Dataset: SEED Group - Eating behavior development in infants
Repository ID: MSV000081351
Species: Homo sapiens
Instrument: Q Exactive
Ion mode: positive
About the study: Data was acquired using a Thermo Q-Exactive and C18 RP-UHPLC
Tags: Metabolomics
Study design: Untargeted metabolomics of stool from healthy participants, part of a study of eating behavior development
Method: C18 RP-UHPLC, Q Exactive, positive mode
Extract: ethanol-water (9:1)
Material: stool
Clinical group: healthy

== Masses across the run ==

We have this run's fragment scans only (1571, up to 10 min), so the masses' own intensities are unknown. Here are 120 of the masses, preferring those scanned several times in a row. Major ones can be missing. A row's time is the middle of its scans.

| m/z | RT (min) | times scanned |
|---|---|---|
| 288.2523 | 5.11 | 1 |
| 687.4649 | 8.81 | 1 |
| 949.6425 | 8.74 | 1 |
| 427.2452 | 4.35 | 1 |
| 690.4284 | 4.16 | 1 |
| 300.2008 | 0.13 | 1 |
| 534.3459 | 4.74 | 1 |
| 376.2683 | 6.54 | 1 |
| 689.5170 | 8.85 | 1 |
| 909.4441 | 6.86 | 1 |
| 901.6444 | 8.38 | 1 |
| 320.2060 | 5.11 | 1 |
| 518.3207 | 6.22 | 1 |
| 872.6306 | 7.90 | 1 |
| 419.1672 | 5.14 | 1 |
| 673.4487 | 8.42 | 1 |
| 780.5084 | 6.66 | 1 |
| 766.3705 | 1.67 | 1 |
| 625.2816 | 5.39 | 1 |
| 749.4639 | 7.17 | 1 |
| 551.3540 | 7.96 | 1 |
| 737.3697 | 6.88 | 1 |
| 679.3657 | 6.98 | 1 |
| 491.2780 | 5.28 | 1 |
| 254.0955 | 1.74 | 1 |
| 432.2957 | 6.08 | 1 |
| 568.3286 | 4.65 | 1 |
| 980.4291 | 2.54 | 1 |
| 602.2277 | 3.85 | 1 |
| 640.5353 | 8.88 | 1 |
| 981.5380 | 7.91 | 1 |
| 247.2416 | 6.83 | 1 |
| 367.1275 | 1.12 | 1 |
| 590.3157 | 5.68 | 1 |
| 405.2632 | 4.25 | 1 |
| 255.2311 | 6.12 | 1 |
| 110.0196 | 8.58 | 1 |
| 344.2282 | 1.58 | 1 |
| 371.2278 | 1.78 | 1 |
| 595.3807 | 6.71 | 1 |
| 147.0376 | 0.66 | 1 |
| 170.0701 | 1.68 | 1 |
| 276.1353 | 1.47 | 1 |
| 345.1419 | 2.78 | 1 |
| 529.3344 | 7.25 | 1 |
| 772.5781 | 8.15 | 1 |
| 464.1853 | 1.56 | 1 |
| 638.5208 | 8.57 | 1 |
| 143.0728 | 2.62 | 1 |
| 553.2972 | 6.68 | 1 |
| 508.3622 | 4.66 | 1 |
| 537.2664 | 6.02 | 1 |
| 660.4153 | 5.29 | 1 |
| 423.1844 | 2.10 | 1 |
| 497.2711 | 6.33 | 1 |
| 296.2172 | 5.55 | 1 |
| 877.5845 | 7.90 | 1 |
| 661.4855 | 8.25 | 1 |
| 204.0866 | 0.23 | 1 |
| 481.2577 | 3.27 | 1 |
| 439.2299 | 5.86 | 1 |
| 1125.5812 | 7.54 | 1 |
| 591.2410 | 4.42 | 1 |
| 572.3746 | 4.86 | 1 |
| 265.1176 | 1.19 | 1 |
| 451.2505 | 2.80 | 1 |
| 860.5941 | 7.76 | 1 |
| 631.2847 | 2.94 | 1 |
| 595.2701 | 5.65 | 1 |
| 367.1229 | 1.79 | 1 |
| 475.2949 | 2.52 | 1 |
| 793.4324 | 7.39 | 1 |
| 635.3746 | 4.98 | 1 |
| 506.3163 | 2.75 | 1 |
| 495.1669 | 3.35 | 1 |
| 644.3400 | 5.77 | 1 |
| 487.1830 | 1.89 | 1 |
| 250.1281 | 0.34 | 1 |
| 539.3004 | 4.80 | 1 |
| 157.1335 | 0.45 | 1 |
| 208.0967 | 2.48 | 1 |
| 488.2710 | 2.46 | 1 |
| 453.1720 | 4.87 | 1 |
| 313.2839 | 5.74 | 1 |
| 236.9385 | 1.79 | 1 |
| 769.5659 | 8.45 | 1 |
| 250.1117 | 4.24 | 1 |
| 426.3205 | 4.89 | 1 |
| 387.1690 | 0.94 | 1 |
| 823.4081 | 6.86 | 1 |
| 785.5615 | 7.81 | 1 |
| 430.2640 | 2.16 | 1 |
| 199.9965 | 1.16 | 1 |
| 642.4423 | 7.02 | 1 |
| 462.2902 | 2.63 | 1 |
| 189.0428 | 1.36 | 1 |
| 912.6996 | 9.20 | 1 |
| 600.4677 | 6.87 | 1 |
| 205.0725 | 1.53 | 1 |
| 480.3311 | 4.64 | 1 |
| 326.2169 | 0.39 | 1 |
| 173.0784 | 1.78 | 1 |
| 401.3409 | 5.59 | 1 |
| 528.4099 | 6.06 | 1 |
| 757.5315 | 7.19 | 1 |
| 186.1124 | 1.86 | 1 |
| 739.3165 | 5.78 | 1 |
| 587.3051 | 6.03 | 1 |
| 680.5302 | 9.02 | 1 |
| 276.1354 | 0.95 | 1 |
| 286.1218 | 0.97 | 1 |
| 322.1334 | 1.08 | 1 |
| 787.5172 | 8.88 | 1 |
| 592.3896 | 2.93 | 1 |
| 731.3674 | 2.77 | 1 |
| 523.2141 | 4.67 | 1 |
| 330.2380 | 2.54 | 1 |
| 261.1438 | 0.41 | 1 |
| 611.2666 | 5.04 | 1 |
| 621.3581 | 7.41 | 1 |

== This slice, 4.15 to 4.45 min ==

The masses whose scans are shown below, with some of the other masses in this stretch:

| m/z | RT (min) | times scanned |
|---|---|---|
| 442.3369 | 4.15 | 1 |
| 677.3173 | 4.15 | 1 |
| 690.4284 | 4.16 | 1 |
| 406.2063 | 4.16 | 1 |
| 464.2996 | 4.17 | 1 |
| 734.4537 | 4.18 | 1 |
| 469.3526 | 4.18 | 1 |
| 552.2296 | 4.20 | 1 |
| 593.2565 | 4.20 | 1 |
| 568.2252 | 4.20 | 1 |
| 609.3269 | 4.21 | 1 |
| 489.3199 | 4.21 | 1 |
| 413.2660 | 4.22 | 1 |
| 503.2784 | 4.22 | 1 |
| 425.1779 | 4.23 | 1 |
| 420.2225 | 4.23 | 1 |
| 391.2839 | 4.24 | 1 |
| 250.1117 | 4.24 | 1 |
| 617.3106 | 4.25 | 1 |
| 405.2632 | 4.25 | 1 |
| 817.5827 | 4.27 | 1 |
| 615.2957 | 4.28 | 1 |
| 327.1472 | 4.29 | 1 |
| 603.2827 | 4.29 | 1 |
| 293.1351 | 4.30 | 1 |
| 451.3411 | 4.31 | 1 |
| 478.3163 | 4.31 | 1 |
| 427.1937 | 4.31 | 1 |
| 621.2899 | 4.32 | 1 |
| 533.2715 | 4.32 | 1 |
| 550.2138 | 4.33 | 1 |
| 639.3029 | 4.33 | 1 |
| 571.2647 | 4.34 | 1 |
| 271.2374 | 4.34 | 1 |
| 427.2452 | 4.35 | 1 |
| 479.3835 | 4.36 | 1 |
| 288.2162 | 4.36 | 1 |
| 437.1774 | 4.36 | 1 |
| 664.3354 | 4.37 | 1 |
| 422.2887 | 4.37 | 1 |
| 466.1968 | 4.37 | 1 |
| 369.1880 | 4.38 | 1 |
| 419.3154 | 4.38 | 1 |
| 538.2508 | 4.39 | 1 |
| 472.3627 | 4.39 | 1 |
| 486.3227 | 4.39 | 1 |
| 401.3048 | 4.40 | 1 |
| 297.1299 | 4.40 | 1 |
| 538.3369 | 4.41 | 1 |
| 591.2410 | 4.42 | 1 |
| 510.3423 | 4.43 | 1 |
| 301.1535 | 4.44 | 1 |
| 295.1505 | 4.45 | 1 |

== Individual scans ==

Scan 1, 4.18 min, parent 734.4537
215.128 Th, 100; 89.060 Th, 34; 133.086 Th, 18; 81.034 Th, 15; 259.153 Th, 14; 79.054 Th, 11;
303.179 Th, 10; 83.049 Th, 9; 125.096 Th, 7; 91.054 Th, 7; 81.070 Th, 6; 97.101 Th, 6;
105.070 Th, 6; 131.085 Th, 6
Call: C33H68NO16+; most likely C33H64O16 as [M+NH4]+. No structure assigned. A better scan would help confirm this. (p = 0.74).
Peak formulas, by exact mass: 79.054: C6H7+; 81.034: C5H5O+; 81.070: C6H9+; 83.049: C5H7O+; 89.060: C4H9O2+; 91.054: C7H7+; 97.101: C7H13+; 105.070: C8H9+; 125.096: C8H13O+; 131.085: C10H11+; 215.128: C11H19O4+; 259.153: C13H23O5+; 303.179: C15H27O6+

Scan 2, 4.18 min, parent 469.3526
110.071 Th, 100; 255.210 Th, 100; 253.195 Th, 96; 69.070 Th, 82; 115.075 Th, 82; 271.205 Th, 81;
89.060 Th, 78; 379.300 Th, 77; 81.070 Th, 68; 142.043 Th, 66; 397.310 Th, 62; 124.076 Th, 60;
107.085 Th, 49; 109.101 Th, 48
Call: C27H49O6+; most likely C27H48O6 as [M+H]+. No structure assigned. (p = 0.92). Likely class: Steroids and steroid derivatives.
Peak formulas, by exact mass: 69.070: C5H9+; 81.070: C6H9+; 107.085: C8H11+; 109.101: C8H13+; 115.075: C6H11O2+; 253.195: C19H25+; 255.210: C19H27+; 379.300: C27H39O+; 397.310: C27H41O2+

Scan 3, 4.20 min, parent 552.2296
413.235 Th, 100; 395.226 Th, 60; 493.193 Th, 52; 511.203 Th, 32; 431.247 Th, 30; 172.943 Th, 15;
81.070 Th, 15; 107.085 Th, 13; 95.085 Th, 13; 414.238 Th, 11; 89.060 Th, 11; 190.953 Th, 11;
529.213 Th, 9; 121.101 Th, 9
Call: Low-mass fragments fit 121.101 C9H13+, 107.085 C8H11+, 95.085 C7H11+, 89.060 C4H9O2+, 81.070 C6H9+.

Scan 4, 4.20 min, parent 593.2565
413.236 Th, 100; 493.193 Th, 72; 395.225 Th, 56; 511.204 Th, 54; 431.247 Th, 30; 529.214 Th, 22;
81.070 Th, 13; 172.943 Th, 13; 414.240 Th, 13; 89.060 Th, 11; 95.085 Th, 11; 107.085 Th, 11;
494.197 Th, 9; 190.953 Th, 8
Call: Low-mass fragments fit 107.085 C8H11+, 95.085 C7H11+, 89.060 C4H9O2+, 81.070 C6H9+.

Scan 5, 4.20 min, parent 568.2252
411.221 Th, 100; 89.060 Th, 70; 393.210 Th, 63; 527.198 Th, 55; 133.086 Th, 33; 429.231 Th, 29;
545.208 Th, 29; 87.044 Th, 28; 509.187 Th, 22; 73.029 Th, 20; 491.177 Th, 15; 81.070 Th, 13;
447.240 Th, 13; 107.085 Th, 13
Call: Low-mass fragments fit 107.085 C8H11+, 89.060 C4H9O2+, 87.044 C4H7O2+, 81.070 C6H9+, 73.029 C3H5O2+. Possible markers: 89.060 (polyethylene glycol unit).

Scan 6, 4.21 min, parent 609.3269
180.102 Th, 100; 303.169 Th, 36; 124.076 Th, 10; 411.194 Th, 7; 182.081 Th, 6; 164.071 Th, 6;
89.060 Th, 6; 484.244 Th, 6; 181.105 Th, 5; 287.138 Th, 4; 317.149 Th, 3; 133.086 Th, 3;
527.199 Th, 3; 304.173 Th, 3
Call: C33H45N4O7+; most likely C33H44N4O7 as [M+H]+. No structure assigned. (p = 0.85). Likely class: Tetrapyrroles and derivatives.
Peak formulas, by exact mass: 124.076: C7H10NO+; 164.071: C9H10NO2+; 180.102: C10H14NO2+; 182.081: C9H12NO3+; 303.169: C17H23N2O3+; 484.244: C26H34N3O6+

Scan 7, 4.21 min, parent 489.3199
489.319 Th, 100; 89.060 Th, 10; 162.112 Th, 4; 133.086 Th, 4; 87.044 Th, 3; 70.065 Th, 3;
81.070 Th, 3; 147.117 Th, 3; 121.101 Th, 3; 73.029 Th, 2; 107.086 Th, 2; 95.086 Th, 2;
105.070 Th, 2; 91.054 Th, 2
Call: Low-mass fragments fit 162.112 C7H16NO3+, 147.117 C11H15+, 121.101 C9H13+, 107.086 C8H11+, 105.070 C8H9+, 95.086 C7H11+, 91.054 C7H7+, 89.060 C4H9O2+, 87.044 C4H7O2+, 81.070 C6H9+, 73.029 C3H5O2+, 70.065 C4H8N+. Possible markers: 91.054 (benzyl or tropylium), 89.060 (polyethylene glycol unit), 70.065 (proline immonium).

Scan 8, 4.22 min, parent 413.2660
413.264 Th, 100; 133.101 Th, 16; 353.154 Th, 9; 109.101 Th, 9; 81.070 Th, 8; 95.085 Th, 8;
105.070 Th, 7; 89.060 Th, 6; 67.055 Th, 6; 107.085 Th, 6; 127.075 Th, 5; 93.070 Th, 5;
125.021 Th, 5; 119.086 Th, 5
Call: Low-mass fragments fit 127.075 C7H11O2+, 119.086 C9H11+, 109.101 C8H13+, 107.085 C8H11+, 105.070 C8H9+, 95.085 C7H11+, 93.070 C7H9+, 89.060 C4H9O2+, 81.070 C6H9+, 67.055 C5H7+. Possible markers: 89.060 (polyethylene glycol unit).

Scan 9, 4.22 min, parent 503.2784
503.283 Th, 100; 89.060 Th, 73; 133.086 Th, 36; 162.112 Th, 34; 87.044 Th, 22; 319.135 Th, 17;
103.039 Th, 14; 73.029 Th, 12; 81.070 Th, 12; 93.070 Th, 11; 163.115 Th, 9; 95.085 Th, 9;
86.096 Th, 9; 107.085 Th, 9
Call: Low-mass fragments fit 162.112 C7H16NO3+, 107.085 C8H11+, 103.039 C4H7O3+, 95.085 C7H11+, 93.070 C7H9+, 89.060 C4H9O2+, 87.044 C4H7O2+, 86.096 C5H12N+, 81.070 C6H9+, 73.029 C3H5O2+. Possible markers: 89.060 (polyethylene glycol unit). Candidate ion formulas, none certain: C24H43N2O7S+, score 0.20.

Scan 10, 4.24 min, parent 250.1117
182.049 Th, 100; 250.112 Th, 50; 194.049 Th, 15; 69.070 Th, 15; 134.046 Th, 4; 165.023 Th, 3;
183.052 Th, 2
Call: [M+H]+ of C11H15N5S; best candidate, uncertain: N-(3-methylbut-2-enyl)-2-methylsulfanyl-7H-purin-6-amine, CSc1nc(NCC=C(C)C)c2[nH]cnc2n1. (p = 0.62).
Peak formulas, by exact mass: 69.070: C5H9+; 182.049: C6H8N5S+; 194.049: C7H8N5S+; 250.112: precursor
Candidates for C11H15N5S [M+H]+, with the chance of each: 62% N-(3-methylbut-2-enyl)-2-methylsulfanyl-7H-purin-6-amine, CSc1nc(NCC=C(C)C)c2[nH]cnc2n1; 38% not listed

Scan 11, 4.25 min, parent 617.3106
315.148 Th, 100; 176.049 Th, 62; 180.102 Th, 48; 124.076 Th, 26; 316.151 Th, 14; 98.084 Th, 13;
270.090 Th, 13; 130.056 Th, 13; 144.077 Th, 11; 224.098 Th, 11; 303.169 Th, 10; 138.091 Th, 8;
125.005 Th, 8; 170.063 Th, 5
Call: Low-mass fragments fit 144.077 C5H10N3O2+, 138.091 C8H12NO+, 124.076 C7H10NO+.

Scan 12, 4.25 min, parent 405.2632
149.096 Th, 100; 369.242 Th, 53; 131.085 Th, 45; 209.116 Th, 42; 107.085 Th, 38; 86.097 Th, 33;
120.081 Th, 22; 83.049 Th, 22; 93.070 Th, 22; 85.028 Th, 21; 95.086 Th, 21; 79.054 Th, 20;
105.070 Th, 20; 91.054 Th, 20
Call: Losses from the precursor: 2 H2O to 369.242. Low-mass fragments fit 149.096 C10H13O+, 131.085 C10H11+, 120.081 C8H10N+, 107.085 C8H11+, 105.070 C8H9+, 95.086 C7H11+, 93.070 C7H9+, 91.054 C7H7+, 86.097 C5H12N+, 85.028 C4H5O2+, 83.049 C5H7O+, 79.054 C6H7+. Possible markers: 120.081 (phenylalanine immonium), 91.054 (benzyl or tropylium), 86.097 (leucine or isoleucine immonium).

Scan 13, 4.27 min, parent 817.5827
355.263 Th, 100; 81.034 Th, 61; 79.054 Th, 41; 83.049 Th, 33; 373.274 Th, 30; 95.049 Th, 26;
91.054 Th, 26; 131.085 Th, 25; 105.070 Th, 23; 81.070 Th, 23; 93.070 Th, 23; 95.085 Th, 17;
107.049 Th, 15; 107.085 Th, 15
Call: Ion formula probably C48H81O10+. (p = 0.79).
Peak formulas, by exact mass: 79.054: C6H7+; 81.034: C5H5O+; 81.070: C6H9+; 83.049: C5H7O+; 91.054: C7H7+; 93.070: C7H9+; 95.049: C6H7O+; 95.085: C7H11+; 105.070: C8H9+; 107.049: C7H7O+; 107.085: C8H11+; 131.085: C10H11+; 355.263: C24H35O2+; 373.274: C24H37O3+

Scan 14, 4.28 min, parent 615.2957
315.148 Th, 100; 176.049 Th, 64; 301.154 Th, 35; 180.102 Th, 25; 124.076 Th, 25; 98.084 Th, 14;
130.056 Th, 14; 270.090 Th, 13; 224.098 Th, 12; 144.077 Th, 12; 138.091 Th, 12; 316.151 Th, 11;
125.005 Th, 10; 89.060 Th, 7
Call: Low-mass fragments fit 144.077 C5H10N3O2+, 138.091 C8H12NO+, 124.076 C7H10NO+, 89.060 C4H9O2+.

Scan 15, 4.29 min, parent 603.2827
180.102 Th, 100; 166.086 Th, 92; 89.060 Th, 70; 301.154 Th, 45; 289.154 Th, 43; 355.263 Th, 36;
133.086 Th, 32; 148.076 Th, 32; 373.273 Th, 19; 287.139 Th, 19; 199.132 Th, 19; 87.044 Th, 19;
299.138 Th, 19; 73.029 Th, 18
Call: C33H39N4O7+; most likely C33H38N4O7 as [M+H]+. No structure assigned. (p = 0.87). Likely class: Tetrapyrroles and derivatives. A better scan would help confirm this.
Peak formulas, by exact mass: 73.029: C3H5O2+; 87.044: C4H7O2+; 148.076: C9H10NO+; 166.086: C9H12NO2+; 180.102: C10H14NO2+; 199.132: C11H19O3+; 287.139: C16H19N2O3+; 289.154: C16H21N2O3+; 299.138: C17H19N2O3+; 301.154: C17H21N2O3+

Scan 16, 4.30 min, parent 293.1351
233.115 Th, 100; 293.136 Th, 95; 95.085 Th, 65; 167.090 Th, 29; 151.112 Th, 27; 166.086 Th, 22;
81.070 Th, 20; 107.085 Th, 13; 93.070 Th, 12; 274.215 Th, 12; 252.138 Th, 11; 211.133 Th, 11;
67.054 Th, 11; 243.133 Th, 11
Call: Ion formula probably C14H22NaO5+. (p = 0.78).
Peak formulas, by exact mass: 67.054: C5H7+; 81.070: C6H9+; 93.070: C7H9+; 95.085: C7H11+; 107.085: C8H11+; 151.112: C10H15O+; 211.133: C12H19O3+; 233.115: C12H18NaO3+; 293.136: precursor
Candidates for C14H22O5 [M+Na]+, with the chance of each: 7% CC(=O)OCC1C2(C)CCC(O2)C1(C)COC(C)=O; 7% CC(=O)OC1OC2(C)CCC3C(C)CCCC13OO2; 3% CC(=O)OC1CC2C(C)(C)C2(O)C(OC(C)=O)C1C; 83% not listed

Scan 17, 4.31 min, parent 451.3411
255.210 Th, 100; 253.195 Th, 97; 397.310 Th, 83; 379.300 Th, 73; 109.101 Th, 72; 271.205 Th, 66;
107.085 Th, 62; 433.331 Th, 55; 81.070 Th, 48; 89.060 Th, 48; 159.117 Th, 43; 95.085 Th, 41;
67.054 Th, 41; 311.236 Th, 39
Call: C27H47O5+; most likely C27H46O5 as [M+H]+. No structure assigned. (p = 0.74).
Peak formulas, by exact mass: 67.054: C5H7+; 81.070: C6H9+; 95.085: C7H11+; 107.085: C8H11+; 109.101: C8H13+; 159.117: C12H15+; 379.300: C27H39O+; 397.310: C27H41O2+; 433.331: C27H45O4+

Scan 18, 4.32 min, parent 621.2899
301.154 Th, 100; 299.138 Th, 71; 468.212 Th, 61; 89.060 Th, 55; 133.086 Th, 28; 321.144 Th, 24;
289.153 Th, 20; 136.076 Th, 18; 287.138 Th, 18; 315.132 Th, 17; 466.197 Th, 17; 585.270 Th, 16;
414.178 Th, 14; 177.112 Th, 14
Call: Ion formula probably C33H41N4O8+. (p = 0.53). Likely class: Tetrapyrroles and derivatives.
Peak formulas, by exact mass: 136.076: C8H10NO+; 287.138: C16H19N2O3+; 289.153: C16H21N2O3+; 299.138: C17H19N2O3+; 301.154: C17H21N2O3+; 315.132: C17H19N2O4+; 321.144: C16H21N2O5+; 414.178: C22H26N2O6+•; 466.197: C25H28N3O6+; 468.212: C25H30N3O6+; 585.270: C33H37N4O6+

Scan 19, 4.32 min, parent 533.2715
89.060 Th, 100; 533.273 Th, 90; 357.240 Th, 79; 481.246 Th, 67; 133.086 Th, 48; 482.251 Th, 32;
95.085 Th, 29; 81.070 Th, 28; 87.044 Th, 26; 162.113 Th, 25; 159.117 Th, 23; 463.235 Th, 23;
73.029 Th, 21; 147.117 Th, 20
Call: Losses from the precursor: C6H8O6 to 357.240. Low-mass fragments fit 162.113 C7H16NO3+, 159.117 C12H15+, 147.117 C11H15+, 95.085 C7H11+, 89.060 C4H9O2+, 87.044 C4H7O2+, 81.070 C6H9+, 73.029 C3H5O2+. Possible markers: 89.060 (polyethylene glycol unit).

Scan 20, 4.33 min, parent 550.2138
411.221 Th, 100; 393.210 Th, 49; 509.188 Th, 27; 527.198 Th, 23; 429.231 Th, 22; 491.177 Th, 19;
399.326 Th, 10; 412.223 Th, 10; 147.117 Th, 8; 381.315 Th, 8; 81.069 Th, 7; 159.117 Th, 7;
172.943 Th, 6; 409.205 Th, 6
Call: Low-mass fragments fit 159.117 C12H15+, 147.117 C11H15+.

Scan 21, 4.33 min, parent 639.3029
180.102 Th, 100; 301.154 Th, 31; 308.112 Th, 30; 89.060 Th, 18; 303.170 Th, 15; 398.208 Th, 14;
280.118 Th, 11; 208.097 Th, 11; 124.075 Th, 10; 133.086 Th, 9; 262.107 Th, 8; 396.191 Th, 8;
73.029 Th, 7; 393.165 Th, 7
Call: Low-mass fragments fit 89.060 C4H9O2+, 73.029 C3H5O2+. Possible markers: 89.060 (polyethylene glycol unit).

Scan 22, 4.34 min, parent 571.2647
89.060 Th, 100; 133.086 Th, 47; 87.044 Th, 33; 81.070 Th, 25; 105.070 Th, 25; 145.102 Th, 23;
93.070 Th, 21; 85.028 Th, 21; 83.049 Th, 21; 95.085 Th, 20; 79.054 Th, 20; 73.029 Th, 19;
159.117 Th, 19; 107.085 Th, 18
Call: Candidate ion formulas, none certain: C30H39N2O9+, score 0.66. Top candidate: [M+H]+ of C30H38N2O9. Under C30H39N2O9+: assigned product ions: 159.117 C12H15+, 145.102 C11H13+, 107.085 C8H11+, 105.070 C8H9+, 95.085 C7H11+, 93.070 C7H9+, 89.060 C4H9O2+, 87.044 C4H7O2+, 85.028 C4H5O2+, 83.049 C5H7O+, 81.070 C6H9+, 79.054 C6H7+, 73.029 C3H5O2+.

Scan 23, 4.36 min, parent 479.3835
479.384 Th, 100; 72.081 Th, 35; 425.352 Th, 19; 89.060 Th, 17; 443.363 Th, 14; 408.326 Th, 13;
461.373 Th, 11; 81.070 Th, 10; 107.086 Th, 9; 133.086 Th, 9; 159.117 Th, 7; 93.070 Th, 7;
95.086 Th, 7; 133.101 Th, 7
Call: [M+H]+ of C28H50N2O4; probably Putrescine-CA, CC(CCC(=O)NCCCCN)C1CCC2C3C(O)CC4CC(O)CCC4(C)C3CC(O)C12C or a near isomer. (p = 0.88). Likely class: Steroids and steroid derivatives.
Peak formulas, by exact mass: 72.081: C4H10N+; 81.070: C6H9+; 93.070: C7H9+; 95.086: C7H11+; 107.086: C8H11+; 159.117: C12H15+; 408.326: C28H42NO+; 425.352: C28H45N2O+; 443.363: C28H47N2O2+; 461.373: C28H49N2O3+; 479.384: precursor

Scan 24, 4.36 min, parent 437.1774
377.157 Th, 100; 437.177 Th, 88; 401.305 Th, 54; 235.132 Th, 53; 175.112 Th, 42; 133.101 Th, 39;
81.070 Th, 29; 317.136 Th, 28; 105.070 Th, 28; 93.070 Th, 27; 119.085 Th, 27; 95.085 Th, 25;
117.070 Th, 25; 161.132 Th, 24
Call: Losses from the precursor: C2H4O2 to 377.157. Low-mass fragments fit 161.132 C12H17+, 119.085 C9H11+, 117.070 C9H9+, 105.070 C8H9+, 95.085 C7H11+, 93.070 C7H9+, 81.070 C6H9+.

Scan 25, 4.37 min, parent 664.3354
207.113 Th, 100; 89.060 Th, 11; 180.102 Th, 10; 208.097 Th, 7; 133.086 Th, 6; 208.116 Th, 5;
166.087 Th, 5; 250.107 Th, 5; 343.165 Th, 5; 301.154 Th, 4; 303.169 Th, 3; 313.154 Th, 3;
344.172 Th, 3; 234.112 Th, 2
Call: Low-mass fragments fit 89.060 C4H9O2+.

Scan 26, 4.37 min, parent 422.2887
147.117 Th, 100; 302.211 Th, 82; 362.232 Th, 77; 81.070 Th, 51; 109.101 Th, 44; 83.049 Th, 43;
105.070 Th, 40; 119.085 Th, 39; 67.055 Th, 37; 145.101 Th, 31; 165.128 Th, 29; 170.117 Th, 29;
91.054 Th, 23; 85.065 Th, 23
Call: Ion formula probably C24H40NO5+. (p = 0.79).
Peak formulas, by exact mass: 67.055: C5H7+; 81.070: C6H9+; 83.049: C5H7O+; 85.065: C5H9O+; 91.054: C7H7+; 105.070: C8H9+; 109.101: C8H13+; 119.085: C9H11+; 145.101: C11H13+; 147.117: C11H15+; 165.128: C11H17O+; 170.117: C9H16NO2+; 302.211: C19H28NO2+; 362.232: C21H32NO4+

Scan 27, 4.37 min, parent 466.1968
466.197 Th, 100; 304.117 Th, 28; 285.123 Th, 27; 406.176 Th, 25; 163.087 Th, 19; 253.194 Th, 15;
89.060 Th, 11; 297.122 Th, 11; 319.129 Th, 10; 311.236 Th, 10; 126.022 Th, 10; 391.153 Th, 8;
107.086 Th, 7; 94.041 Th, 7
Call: Ion formula probably C25H28N3O6+. (p = 0.55).
Peak formulas, by exact mass: 94.041: C6H6O+•; 107.086: C8H11+; 163.087: C9H11N2O+; 253.194: C19H25+; 285.123: C16H17N2O3+; 297.122: C17H17N2O3+; 304.117: C16H18NO5+; 319.129: C16H19N2O5+; 406.176: C23H24N3O4+; 466.197: precursor
Candidates for C25H27N3O6 [M+H]+, with the chance of each: 15% Uroerythrin, C=CC1=C(C)C(=O)N=C1C=c1[nH]c(=Cc2[nH]c(O)c(C)c2CCC(=O)O)c(CCC(=O)O)c1C; 4% C=CC1=C(C)C(=O)NC1=Cc1[nH]c(C=C2NC(=O)C(C)=C2CCC(=O)O)c(CCC(=O)O)c1C; 81% not listed

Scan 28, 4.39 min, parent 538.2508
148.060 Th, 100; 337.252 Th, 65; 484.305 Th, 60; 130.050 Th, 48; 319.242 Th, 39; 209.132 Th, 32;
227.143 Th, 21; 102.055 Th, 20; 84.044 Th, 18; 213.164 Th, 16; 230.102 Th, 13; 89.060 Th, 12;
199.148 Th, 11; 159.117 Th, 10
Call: Low-mass fragments fit 159.117 C12H15+, 148.060 C5H10NO4+, 130.050 C5H8NO3+, 102.055 C4H8NO2+, 89.060 C4H9O2+, 84.044 C4H6NO+. Possible markers: 84.044 (glutamate or glutamine fragment).

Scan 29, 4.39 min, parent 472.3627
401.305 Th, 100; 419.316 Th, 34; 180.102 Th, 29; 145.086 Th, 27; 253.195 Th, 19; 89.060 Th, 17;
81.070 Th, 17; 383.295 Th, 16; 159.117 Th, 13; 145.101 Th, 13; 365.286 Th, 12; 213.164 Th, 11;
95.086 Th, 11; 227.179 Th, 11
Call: Ion formula probably C26H50NO6+. (p = 0.88). Likely class: Steroids and steroid derivatives.
Peak formulas, by exact mass: 81.070: C6H9+; 95.086: C7H11+; 145.086: C7H13O3+; 145.101: C11H13+; 159.117: C12H15+; 180.102: C10H14NO2+; 213.164: C16H21+; 227.179: C17H23+; 253.195: C19H25+; 383.295: C26H39O2+; 401.305: C26H41O3+; 419.316: C26H43O4+

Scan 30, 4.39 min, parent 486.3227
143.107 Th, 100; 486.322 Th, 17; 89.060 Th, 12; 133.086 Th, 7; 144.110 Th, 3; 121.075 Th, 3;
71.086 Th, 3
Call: Low-mass fragments fit 143.107 C8H15O2+, 89.060 C4H9O2+. Candidate ion formulas, none certain: C29H44NO5+, score 0.17.

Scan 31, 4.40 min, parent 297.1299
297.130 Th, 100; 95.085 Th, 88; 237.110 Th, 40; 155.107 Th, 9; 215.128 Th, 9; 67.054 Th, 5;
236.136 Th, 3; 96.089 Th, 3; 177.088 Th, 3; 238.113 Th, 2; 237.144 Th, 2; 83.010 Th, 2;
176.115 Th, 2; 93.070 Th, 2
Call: C13H22NaO6+; most likely C13H22O6 as [M+Na]+. No structure assigned. (p = 0.87).
Peak formulas, by exact mass: 67.054: C5H7+; 95.085: C7H11+; 155.107: C9H15O2+; 215.128: C11H19O4+; 237.110: C11H18NaO4+; 297.130: precursor
Candidates for C13H22O6 [M+Na]+, with the chance of each: 5% (3,5-diacetyloxy-2,4-dimethylpentyl) acetate, CC(=O)OCC(C)C(OC(C)=O)C(C)COC(C)=O; 5% 2,2-bis(acetyloxymethyl)pentyl acetate, CCCC(COC(C)=O)(COC(C)=O)COC(C)=O; 4% 4,7-diacetyloxyheptyl acetate, CC(=O)OCCCC(CCCOC(C)=O)OC(C)=O; 86% not listed

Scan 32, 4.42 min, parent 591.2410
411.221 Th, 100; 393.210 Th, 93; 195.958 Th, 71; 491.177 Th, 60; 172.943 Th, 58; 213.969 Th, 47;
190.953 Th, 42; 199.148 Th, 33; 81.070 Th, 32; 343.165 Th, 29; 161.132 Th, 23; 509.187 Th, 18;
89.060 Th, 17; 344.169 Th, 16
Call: Low-mass fragments fit 161.132 C12H17+, 89.060 C4H9O2+, 81.070 C6H9+. Possible markers: 89.060 (polyethylene glycol unit).

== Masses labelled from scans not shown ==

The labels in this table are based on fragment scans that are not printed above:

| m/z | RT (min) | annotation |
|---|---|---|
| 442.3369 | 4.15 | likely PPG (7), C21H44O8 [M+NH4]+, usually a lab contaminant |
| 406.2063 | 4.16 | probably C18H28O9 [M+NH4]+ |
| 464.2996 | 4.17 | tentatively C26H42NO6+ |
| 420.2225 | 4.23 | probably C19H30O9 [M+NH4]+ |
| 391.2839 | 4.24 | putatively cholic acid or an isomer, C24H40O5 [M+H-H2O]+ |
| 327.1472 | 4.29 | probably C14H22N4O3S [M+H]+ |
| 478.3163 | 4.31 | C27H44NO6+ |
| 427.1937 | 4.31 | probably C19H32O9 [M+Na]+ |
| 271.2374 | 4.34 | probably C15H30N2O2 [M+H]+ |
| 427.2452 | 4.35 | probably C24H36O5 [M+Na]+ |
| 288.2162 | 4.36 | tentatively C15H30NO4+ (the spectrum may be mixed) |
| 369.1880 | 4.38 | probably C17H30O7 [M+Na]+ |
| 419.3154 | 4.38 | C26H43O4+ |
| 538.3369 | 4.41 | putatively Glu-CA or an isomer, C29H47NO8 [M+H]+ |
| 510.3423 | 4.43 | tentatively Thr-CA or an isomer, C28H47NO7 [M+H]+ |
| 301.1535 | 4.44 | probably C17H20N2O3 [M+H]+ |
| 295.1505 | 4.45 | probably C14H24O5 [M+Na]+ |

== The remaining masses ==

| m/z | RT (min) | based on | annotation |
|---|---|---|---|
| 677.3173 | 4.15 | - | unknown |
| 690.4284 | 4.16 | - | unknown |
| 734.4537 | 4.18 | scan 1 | probably C33H64O16 [M+NH4]+ |
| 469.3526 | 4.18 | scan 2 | probably C27H48O6 [M+H]+ |
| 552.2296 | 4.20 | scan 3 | unknown |
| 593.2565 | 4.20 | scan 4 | unknown |
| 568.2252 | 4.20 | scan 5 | unknown |
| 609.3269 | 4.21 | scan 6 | probably C33H44N4O7 [M+H]+ |
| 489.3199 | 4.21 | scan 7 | unknown |
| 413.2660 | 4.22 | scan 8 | unknown |
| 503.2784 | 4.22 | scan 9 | unknown |
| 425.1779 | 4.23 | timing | probably [M+Na]+ of the molecule that gives 420.2225 (C19H30O9) |
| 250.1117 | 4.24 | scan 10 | tentatively N-(3-methylbut-2-enyl)-2-methylsulfanyl-7H-purin-6-amine, C11H15N5S [M+H]+ |
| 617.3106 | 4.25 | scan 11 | unknown |
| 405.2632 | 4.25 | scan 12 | unknown |
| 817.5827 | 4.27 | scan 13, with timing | probably [2M+H]+ of the molecule that gives 391.2839 (putatively cholic acid or an isomer) |
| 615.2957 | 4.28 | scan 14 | unknown |
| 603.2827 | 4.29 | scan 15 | probably C33H38N4O7 [M+H]+ |
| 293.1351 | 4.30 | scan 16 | tentatively C14H22NaO5+ |
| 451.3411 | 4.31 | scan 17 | probably C27H46O5 [M+H]+ |
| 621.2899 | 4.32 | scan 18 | tentatively C33H41N4O8+ |
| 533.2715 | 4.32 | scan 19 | unknown |
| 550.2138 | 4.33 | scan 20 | unknown |
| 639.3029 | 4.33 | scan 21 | unknown |
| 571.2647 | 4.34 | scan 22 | unknown |
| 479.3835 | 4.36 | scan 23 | likely Putrescine-CA or an isomer, C28H50N2O4 [M+H]+ |
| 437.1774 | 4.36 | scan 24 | unknown |
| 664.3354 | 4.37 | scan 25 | unknown |
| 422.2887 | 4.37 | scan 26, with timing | probably [M+NH4]+ of the molecule that gives 427.2452 (C24H36O5) |
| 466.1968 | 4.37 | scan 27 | tentatively C25H28N3O6+ |
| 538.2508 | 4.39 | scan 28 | unknown |
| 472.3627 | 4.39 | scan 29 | tentatively C26H50NO6+ |
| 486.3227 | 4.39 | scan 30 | unknown |
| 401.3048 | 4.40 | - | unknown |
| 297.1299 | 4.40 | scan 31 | probably C13H22O6 [M+Na]+ |
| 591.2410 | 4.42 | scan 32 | unknown |

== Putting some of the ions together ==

- At 4.23 min, 2 masses probably come from one molecule, C19H30O9: 420.2225 [M+NH4]+ and 425.1779 [M+Na]+.
- At 4.24 min, 2 masses probably come from one molecule, putatively cholic acid or an isomer (C24H40O5): 391.2839 [M+H-H2O]+ and 817.5827 [2M+H]+.
- At 4.35 min, 2 masses probably come from one molecule, C24H36O5: 427.2452 [M+Na]+ and 422.2887 [M+NH4]+.